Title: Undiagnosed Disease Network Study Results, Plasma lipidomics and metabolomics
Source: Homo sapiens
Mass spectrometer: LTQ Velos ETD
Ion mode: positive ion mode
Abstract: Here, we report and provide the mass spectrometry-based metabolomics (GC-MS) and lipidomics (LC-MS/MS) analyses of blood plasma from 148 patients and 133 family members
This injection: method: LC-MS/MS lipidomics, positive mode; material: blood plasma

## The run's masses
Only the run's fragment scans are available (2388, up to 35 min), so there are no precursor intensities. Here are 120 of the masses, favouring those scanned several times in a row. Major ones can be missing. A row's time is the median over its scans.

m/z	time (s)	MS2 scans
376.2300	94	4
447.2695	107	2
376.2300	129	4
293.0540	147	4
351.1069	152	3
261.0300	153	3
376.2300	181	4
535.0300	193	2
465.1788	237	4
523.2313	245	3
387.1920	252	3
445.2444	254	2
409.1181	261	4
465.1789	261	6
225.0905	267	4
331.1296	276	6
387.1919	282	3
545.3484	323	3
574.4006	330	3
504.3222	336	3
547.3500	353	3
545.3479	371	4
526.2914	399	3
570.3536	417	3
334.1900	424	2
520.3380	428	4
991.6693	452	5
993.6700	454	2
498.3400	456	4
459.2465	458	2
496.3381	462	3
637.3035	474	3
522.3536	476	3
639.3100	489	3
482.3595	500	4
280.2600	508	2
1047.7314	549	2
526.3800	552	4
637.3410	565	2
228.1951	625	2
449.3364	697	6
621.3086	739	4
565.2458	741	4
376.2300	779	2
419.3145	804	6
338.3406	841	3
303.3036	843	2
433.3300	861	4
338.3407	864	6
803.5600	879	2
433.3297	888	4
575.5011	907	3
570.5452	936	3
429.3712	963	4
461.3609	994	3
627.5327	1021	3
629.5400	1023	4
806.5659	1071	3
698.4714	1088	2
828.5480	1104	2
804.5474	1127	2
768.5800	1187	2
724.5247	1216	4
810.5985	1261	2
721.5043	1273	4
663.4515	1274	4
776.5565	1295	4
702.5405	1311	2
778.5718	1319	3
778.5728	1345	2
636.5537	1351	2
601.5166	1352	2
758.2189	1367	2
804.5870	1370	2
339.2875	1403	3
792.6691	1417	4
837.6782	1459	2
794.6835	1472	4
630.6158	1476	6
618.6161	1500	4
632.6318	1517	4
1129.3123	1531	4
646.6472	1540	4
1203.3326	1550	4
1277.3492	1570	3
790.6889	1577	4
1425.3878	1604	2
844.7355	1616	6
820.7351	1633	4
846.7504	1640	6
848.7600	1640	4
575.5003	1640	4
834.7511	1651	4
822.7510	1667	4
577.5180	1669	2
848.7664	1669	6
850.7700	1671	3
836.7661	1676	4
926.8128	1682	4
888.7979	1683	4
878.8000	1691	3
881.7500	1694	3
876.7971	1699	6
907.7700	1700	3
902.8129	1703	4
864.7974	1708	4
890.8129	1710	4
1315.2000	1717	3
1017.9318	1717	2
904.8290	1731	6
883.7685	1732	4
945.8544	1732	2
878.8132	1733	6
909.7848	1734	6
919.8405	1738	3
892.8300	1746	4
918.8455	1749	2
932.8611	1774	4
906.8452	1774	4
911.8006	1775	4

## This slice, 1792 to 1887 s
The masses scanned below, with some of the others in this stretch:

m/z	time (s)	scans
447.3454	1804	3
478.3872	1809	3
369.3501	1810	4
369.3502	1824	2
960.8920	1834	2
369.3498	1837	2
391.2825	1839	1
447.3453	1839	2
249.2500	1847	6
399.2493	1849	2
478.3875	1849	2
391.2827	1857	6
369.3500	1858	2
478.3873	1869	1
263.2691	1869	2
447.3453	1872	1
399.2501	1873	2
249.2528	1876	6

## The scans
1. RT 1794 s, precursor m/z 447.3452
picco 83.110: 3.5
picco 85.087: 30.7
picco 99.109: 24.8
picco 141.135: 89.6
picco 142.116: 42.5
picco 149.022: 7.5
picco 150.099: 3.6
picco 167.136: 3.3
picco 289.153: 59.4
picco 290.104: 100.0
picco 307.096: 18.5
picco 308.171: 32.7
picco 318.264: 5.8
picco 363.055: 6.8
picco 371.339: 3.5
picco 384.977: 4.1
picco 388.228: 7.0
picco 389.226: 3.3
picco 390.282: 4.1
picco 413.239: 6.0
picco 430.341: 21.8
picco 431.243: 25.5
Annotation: Ion formula probably C28H47O4+. A better scan would help confirm this. Some main peaks are unassigned, so the spectrum may be mixed.

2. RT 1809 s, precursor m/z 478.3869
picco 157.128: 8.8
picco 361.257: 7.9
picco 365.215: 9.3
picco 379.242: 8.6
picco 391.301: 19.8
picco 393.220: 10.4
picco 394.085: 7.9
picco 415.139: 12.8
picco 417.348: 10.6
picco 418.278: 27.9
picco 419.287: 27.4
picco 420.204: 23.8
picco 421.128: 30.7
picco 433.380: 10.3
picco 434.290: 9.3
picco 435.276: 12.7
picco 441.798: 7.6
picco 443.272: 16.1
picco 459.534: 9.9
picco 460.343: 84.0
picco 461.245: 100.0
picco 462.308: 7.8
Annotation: Ion formula probably C29H52NO4+.

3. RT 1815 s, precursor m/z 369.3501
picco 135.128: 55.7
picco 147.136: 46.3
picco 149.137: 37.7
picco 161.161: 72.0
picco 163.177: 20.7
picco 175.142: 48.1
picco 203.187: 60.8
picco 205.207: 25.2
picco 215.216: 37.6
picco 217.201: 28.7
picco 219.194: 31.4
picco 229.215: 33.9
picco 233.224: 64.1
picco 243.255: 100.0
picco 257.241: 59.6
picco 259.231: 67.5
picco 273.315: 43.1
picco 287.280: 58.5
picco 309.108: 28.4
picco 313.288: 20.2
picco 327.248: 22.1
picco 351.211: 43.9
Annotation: Composition C27H45+; not identified further. A better scan would help confirm this. Some main peaks are unassigned, so the spectrum may be mixed.

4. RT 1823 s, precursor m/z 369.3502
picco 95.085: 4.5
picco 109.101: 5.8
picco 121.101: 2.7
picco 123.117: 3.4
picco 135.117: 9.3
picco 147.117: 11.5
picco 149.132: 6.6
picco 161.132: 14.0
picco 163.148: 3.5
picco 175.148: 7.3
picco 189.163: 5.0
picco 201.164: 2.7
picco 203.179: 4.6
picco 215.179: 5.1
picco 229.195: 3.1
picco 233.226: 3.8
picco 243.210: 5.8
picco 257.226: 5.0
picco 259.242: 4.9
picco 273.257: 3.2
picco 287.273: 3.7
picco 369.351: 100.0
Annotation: Composition C27H45+; not identified further. Confidence 1.00.
Peak assignments:
95.085: C7H11+
109.101: C8H13+
121.101: C9H13+
123.117: C9H15+
135.117: C10H15+
147.117: C11H15+
149.132: C11H17+
161.132: C12H17+
163.148: C12H19+
175.148: C13H19+ (loss of C14H26)
189.163: C14H21+ (loss of C13H24)
201.164: C15H21+ (loss of C12H24)
203.179: C15H23+ (loss of C12H22)
215.179: C16H23+ (loss of C11H22)
229.195: C17H25+ (loss of C10H20)
233.226: C17H29+ (loss of C10H16)
243.210: C18H27+ (loss of C9H18)
257.226: C19H29+ (loss of C8H16)
259.242: C19H31+ (loss of C8H14)
273.257: C20H33+ (loss of C7H12)
287.273: C21H35+ (loss of C6H10)
369.351: C27H45+ (precursor)

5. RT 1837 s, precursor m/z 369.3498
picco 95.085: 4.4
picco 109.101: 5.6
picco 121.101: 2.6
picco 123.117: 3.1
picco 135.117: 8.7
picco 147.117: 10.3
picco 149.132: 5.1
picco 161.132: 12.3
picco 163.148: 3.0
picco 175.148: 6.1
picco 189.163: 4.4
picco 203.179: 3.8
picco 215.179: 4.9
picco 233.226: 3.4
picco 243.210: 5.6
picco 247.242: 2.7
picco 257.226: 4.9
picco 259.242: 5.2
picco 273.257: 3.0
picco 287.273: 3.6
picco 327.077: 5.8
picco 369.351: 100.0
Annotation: Composition C27H45+; not identified further. Confidence 1.00.
Peak assignments:
95.085: C7H11+
109.101: C8H13+
121.101: C9H13+
123.117: C9H15+
135.117: C10H15+
147.117: C11H15+
149.132: C11H17+
161.132: C12H17+
163.148: C12H19+
175.148: C13H19+ (loss of C14H26)
189.163: C14H21+ (loss of C13H24)
203.179: C15H23+ (loss of C12H22)
215.179: C16H23+ (loss of C11H22)
233.226: C17H29+ (loss of C10H16)
243.210: C18H27+ (loss of C9H18)
247.242: C18H31+ (loss of C9H14)
257.226: C19H29+ (loss of C8H16)
259.242: C19H31+ (loss of C8H14)
273.257: C20H33+ (loss of C7H12)
287.273: C21H35+ (loss of C6H10)
369.351: C27H45+ (precursor)

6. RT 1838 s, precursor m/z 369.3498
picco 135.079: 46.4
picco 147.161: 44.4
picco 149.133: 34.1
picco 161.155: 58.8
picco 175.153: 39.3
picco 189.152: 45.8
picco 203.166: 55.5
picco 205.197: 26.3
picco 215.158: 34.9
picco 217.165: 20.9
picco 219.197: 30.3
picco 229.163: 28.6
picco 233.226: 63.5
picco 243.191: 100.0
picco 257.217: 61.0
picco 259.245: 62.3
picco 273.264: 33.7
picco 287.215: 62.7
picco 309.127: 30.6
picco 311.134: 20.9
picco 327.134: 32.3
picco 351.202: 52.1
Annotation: Composition C27H45+; not identified further. A better scan would help confirm this.

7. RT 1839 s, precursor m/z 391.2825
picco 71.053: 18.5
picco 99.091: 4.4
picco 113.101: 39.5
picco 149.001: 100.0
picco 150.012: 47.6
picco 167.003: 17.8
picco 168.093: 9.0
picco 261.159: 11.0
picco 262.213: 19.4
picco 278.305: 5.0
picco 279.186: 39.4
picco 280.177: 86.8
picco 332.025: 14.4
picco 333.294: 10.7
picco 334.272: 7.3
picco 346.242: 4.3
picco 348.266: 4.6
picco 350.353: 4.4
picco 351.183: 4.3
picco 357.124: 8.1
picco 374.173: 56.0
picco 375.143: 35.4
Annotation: Ion formula probably C24H39O4+. A better scan would help confirm this. Some main peaks are unassigned, so the spectrum may be mixed.

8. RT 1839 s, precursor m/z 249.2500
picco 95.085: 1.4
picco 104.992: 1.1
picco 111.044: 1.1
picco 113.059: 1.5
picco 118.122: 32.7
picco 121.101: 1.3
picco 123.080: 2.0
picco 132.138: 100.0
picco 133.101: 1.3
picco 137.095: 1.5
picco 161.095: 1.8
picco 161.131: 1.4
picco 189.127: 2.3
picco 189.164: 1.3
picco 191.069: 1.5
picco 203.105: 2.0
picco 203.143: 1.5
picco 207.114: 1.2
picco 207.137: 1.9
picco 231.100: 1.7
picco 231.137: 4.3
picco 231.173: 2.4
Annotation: Formula: undetermined. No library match.

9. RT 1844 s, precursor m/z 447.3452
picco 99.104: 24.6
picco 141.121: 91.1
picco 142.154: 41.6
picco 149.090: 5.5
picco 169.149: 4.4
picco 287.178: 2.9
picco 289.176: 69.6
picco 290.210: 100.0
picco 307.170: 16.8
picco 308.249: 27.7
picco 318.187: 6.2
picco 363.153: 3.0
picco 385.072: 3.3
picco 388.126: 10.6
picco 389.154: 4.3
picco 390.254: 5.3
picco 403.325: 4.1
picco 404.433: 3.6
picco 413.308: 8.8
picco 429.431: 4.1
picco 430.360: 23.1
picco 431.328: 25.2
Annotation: Ion formula probably C28H47O4+. A better scan would help confirm this. Some main peaks are unassigned, so the spectrum may be mixed.

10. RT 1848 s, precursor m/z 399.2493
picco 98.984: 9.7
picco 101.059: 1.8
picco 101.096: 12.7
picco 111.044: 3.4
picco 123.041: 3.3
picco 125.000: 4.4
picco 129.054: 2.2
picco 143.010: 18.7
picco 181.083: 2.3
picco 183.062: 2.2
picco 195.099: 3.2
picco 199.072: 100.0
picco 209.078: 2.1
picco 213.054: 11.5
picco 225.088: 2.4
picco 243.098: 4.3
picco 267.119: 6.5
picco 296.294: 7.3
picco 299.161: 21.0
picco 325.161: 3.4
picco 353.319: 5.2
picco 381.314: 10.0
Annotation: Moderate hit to Tri(butoxyethyl)phosphate, CCCCOCCOP(=O)(OCCOCCCC)OCCOCCCC; C18H39O7P as [M+H]+. The formula is firmer than the structure.
Peak assignments:
98.984: H4O4P+
101.096: C6H13O+
125.000: C2H6O4P+
143.010: C2H8O5P+
199.072: C6H16O5P+
225.088: C8H18O5P+ (loss of C10H22O2)
243.098: C8H20O6P+ (loss of C10H20O)
299.161: C12H28O6P+ (loss of C6H12O)

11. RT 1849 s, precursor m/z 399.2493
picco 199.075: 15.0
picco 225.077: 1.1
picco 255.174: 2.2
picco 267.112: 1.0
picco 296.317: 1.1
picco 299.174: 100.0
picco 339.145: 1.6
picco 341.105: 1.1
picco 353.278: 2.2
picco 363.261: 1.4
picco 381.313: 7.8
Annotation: Composition C18H40O7P+; not identified further. A better scan would help confirm this.

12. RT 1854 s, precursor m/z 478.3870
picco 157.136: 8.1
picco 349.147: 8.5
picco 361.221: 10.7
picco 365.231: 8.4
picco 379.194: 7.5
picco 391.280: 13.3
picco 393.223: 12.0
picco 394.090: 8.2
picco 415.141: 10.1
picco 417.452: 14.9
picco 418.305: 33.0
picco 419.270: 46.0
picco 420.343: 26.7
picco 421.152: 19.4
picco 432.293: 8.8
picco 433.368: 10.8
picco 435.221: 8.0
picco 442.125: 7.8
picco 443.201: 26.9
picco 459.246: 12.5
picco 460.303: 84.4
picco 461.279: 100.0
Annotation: Ion formula probably C29H52NO4+.

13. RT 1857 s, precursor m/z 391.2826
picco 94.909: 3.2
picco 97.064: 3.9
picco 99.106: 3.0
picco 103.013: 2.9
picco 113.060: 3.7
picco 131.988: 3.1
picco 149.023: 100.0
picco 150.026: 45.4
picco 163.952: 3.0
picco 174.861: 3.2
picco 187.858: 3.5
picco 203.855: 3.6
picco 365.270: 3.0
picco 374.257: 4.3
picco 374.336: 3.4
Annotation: Tentatively Dioctyl Phthalate, CCCCCCCCOC(=O)c1ccccc1C(=O)OCCCCCCCC or a related isomer (C24H38O4, [M+H]+). Confidence 0.58. Likely class: Benzene and substituted derivatives.
Peak assignments:
149.023: C8H5O3+
Possible structures for C24H38O4 [M+H]+ (probability):
Dioctyl Phthalate, CCCCCCCCOC(=O)c1ccccc1C(=O)OCCCCCCCC, p=7%
Di-n-2-propylpentylphthalate, CCCC(CCC)COC(=O)c1ccccc1C(=O)OCC(CCC)CCC, p=7%
Diisooctyl phthalate, CC(C)CCCCCOC(=O)c1ccccc1C(=O)OCCCCCC(C)C, p=7%
CC(C)CCCCCCOC(=O)c1ccccc1C(=O)OCCCCC(C)C (in silico), p=3%
not listed, p=76%

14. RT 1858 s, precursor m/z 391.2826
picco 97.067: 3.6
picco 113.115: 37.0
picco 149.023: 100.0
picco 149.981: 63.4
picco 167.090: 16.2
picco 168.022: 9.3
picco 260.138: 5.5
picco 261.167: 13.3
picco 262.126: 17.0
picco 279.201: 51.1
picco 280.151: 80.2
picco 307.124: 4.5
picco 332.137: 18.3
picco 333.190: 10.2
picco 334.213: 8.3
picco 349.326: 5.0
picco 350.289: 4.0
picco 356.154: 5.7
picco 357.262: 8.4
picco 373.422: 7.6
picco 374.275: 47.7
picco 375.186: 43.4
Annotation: Ion formula probably C24H39O4+. Some main peaks are unassigned, so the spectrum may be mixed.

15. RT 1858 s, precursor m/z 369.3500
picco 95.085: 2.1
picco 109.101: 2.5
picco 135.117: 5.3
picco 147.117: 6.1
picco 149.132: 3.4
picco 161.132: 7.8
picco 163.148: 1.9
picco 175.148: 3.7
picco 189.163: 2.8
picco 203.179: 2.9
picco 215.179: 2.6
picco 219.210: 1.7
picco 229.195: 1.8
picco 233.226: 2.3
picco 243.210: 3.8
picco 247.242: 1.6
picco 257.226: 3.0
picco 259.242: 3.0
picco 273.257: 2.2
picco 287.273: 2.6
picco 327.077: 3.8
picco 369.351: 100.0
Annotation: Composition C27H45+; not identified further. Confidence 1.00.
Peak assignments:
95.085: C7H11+
109.101: C8H13+
135.117: C10H15+
147.117: C11H15+
149.132: C11H17+
161.132: C12H17+
163.148: C12H19+
175.148: C13H19+ (loss of C14H26)
189.163: C14H21+ (loss of C13H24)
203.179: C15H23+ (loss of C12H22)
215.179: C16H23+ (loss of C11H22)
219.210: C16H27+ (loss of C11H18)
229.195: C17H25+ (loss of C10H20)
233.226: C17H29+ (loss of C10H16)
243.210: C18H27+ (loss of C9H18)
247.242: C18H31+ (loss of C9H14)
257.226: C19H29+ (loss of C8H16)
259.242: C19H31+ (loss of C8H14)
273.257: C20H33+ (loss of C7H12)
287.273: C21H35+ (loss of C6H10)
369.351: C27H45+ (precursor)

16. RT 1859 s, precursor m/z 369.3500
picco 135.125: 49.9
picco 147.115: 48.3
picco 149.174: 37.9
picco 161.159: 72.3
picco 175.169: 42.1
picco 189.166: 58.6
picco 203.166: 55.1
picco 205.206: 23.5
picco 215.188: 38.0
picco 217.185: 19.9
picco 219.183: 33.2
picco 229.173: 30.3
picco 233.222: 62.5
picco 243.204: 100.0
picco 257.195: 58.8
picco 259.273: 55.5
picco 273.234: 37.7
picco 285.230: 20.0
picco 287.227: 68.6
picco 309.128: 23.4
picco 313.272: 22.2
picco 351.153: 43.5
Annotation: Composition C27H45+; not identified further. A better scan would help confirm this.

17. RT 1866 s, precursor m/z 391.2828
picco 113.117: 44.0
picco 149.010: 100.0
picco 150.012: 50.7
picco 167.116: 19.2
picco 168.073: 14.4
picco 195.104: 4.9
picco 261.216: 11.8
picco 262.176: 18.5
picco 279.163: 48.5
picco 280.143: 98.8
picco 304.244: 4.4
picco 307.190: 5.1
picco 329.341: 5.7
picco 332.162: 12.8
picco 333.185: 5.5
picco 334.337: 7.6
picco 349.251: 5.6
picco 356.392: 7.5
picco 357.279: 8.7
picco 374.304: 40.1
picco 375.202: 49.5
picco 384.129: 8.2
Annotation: Ion formula probably C24H39O4+. Some main peaks are unassigned, so the spectrum may be mixed.

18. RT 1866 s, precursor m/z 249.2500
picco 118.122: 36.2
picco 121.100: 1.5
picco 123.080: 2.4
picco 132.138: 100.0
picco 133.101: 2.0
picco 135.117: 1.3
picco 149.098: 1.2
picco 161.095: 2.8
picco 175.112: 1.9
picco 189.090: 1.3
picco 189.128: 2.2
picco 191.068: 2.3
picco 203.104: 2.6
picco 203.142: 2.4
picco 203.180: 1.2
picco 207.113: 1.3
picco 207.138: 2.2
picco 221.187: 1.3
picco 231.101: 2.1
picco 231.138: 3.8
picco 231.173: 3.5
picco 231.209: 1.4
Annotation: Formula: undetermined. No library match.

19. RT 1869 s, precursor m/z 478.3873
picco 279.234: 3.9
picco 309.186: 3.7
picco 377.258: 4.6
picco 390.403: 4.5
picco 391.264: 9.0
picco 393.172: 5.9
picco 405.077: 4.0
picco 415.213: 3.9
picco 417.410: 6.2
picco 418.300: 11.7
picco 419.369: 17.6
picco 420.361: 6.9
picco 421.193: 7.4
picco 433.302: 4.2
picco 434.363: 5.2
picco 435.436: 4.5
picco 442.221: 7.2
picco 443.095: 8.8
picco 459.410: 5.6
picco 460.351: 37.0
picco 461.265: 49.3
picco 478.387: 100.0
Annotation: Ion formula probably C29H52NO4+. A better scan would help confirm this.

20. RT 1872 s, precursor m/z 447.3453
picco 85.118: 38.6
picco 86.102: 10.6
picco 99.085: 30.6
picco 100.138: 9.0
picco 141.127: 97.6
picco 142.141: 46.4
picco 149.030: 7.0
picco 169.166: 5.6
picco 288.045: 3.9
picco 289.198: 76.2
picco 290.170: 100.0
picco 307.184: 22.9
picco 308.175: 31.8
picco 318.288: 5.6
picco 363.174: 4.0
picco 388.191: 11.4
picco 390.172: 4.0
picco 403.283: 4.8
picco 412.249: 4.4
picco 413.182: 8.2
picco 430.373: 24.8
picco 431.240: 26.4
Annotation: Ion formula probably C28H47O4+. Some main peaks are unassigned, so the spectrum may be mixed.

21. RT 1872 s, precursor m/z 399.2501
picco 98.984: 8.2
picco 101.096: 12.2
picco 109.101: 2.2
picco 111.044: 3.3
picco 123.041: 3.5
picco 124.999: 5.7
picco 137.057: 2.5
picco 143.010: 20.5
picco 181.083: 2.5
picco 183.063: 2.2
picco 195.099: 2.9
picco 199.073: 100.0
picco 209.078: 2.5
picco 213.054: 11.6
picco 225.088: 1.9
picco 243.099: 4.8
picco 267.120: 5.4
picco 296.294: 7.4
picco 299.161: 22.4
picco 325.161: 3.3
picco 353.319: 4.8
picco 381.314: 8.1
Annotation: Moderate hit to Tri(butoxyethyl)phosphate, CCCCOCCOP(=O)(OCCOCCCC)OCCOCCCC; C18H39O7P as [M+H]+. The formula is firmer than the structure.
Peak assignments:
98.984: H4O4P+
101.096: C6H13O+
124.999: C2H6O4P+
143.010: C2H8O5P+
199.073: C6H16O5P+
225.088: C8H18O5P+ (loss of C10H22O2)
243.099: C8H20O6P+ (loss of C10H20O)
299.161: C12H28O6P+ (loss of C6H12O)

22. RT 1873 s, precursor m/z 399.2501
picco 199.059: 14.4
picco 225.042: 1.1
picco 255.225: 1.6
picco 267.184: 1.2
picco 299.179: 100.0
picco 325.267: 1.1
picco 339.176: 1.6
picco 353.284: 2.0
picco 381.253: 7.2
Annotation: Composition C18H40O7P+; not identified further. A better scan would help confirm this.

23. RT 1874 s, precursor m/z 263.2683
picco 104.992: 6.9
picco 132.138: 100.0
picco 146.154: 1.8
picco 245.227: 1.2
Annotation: Ion formula probably C14H35N2O2+. Confidence 0.74.
Peak assignments:
132.138: C7H18NO+ (loss of C7H17NO)

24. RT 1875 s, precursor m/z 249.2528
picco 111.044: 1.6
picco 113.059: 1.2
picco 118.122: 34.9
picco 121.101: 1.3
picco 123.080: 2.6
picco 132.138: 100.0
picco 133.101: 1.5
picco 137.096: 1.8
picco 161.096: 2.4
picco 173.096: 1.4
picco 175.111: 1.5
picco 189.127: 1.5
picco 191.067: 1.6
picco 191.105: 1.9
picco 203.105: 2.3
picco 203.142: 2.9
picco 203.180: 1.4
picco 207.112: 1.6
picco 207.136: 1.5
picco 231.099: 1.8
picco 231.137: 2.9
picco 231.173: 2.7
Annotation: By mass alone: 132.138 C7H18NO+, 118.122 C6H16NO+. Formula: undetermined. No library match.

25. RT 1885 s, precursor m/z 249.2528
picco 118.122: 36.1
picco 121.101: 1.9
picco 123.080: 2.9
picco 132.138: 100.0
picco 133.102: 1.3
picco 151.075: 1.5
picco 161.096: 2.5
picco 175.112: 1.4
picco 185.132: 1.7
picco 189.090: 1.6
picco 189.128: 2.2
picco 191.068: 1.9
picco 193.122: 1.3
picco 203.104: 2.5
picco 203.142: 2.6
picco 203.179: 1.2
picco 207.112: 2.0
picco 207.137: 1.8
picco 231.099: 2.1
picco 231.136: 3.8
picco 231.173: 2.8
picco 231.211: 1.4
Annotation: By mass alone: 132.138 C7H18NO+, 118.122 C6H16NO+. Formula: undetermined. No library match.

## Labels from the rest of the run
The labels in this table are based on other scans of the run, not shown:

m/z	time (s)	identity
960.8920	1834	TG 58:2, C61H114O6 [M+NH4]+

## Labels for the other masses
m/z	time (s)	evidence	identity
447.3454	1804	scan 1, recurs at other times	tentatively C28H47O4+ (the spectrum may be mixed) (perhaps background, or a peak's tail)
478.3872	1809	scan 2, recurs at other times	tentatively C29H52NO4+ (perhaps background, or a peak's tail)
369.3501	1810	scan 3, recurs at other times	probably C27H45+ (the spectrum may be mixed) (perhaps background, or a peak's tail)
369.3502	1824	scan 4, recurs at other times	C27H45+ (perhaps background, or a peak's tail)
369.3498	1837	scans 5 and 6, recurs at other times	C27H45+ (perhaps background, or a peak's tail)
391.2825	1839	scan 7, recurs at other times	tentatively C24H39O4+ (the spectrum may be mixed) (perhaps background, or a peak's tail)
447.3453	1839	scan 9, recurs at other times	tentatively C28H47O4+ (the spectrum may be mixed) (perhaps background, or a peak's tail)
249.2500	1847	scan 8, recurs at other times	unlabelled (perhaps background, or a peak's tail)
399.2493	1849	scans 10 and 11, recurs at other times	tentatively Tri(butoxyethyl)phosphate or an isomer, C18H39O7P [M+H]+, usually a lab contaminant (perhaps background, or a peak's tail)
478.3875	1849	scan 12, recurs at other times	tentatively C29H52NO4+ (perhaps background, or a peak's tail)
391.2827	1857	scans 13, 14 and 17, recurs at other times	tentatively Dioctyl Phthalate or an isomer, C24H38O4 [M+H]+, usually a lab contaminant (perhaps background, or a peak's tail)
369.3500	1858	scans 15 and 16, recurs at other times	C27H45+ (perhaps background, or a peak's tail)
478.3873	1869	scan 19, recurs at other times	tentatively C29H52NO4+ (perhaps background, or a peak's tail)
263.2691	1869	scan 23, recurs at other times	tentatively C14H35N2O2+ (perhaps background, or a peak's tail)
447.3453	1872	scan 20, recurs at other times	tentatively C28H47O4+ (the spectrum may be mixed) (perhaps background, or a peak's tail)
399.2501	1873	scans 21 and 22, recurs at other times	tentatively Tri(butoxyethyl)phosphate or an isomer, C18H39O7P [M+H]+, usually a lab contaminant (perhaps background, or a peak's tail)
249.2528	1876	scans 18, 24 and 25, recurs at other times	unlabelled (perhaps background, or a peak's tail)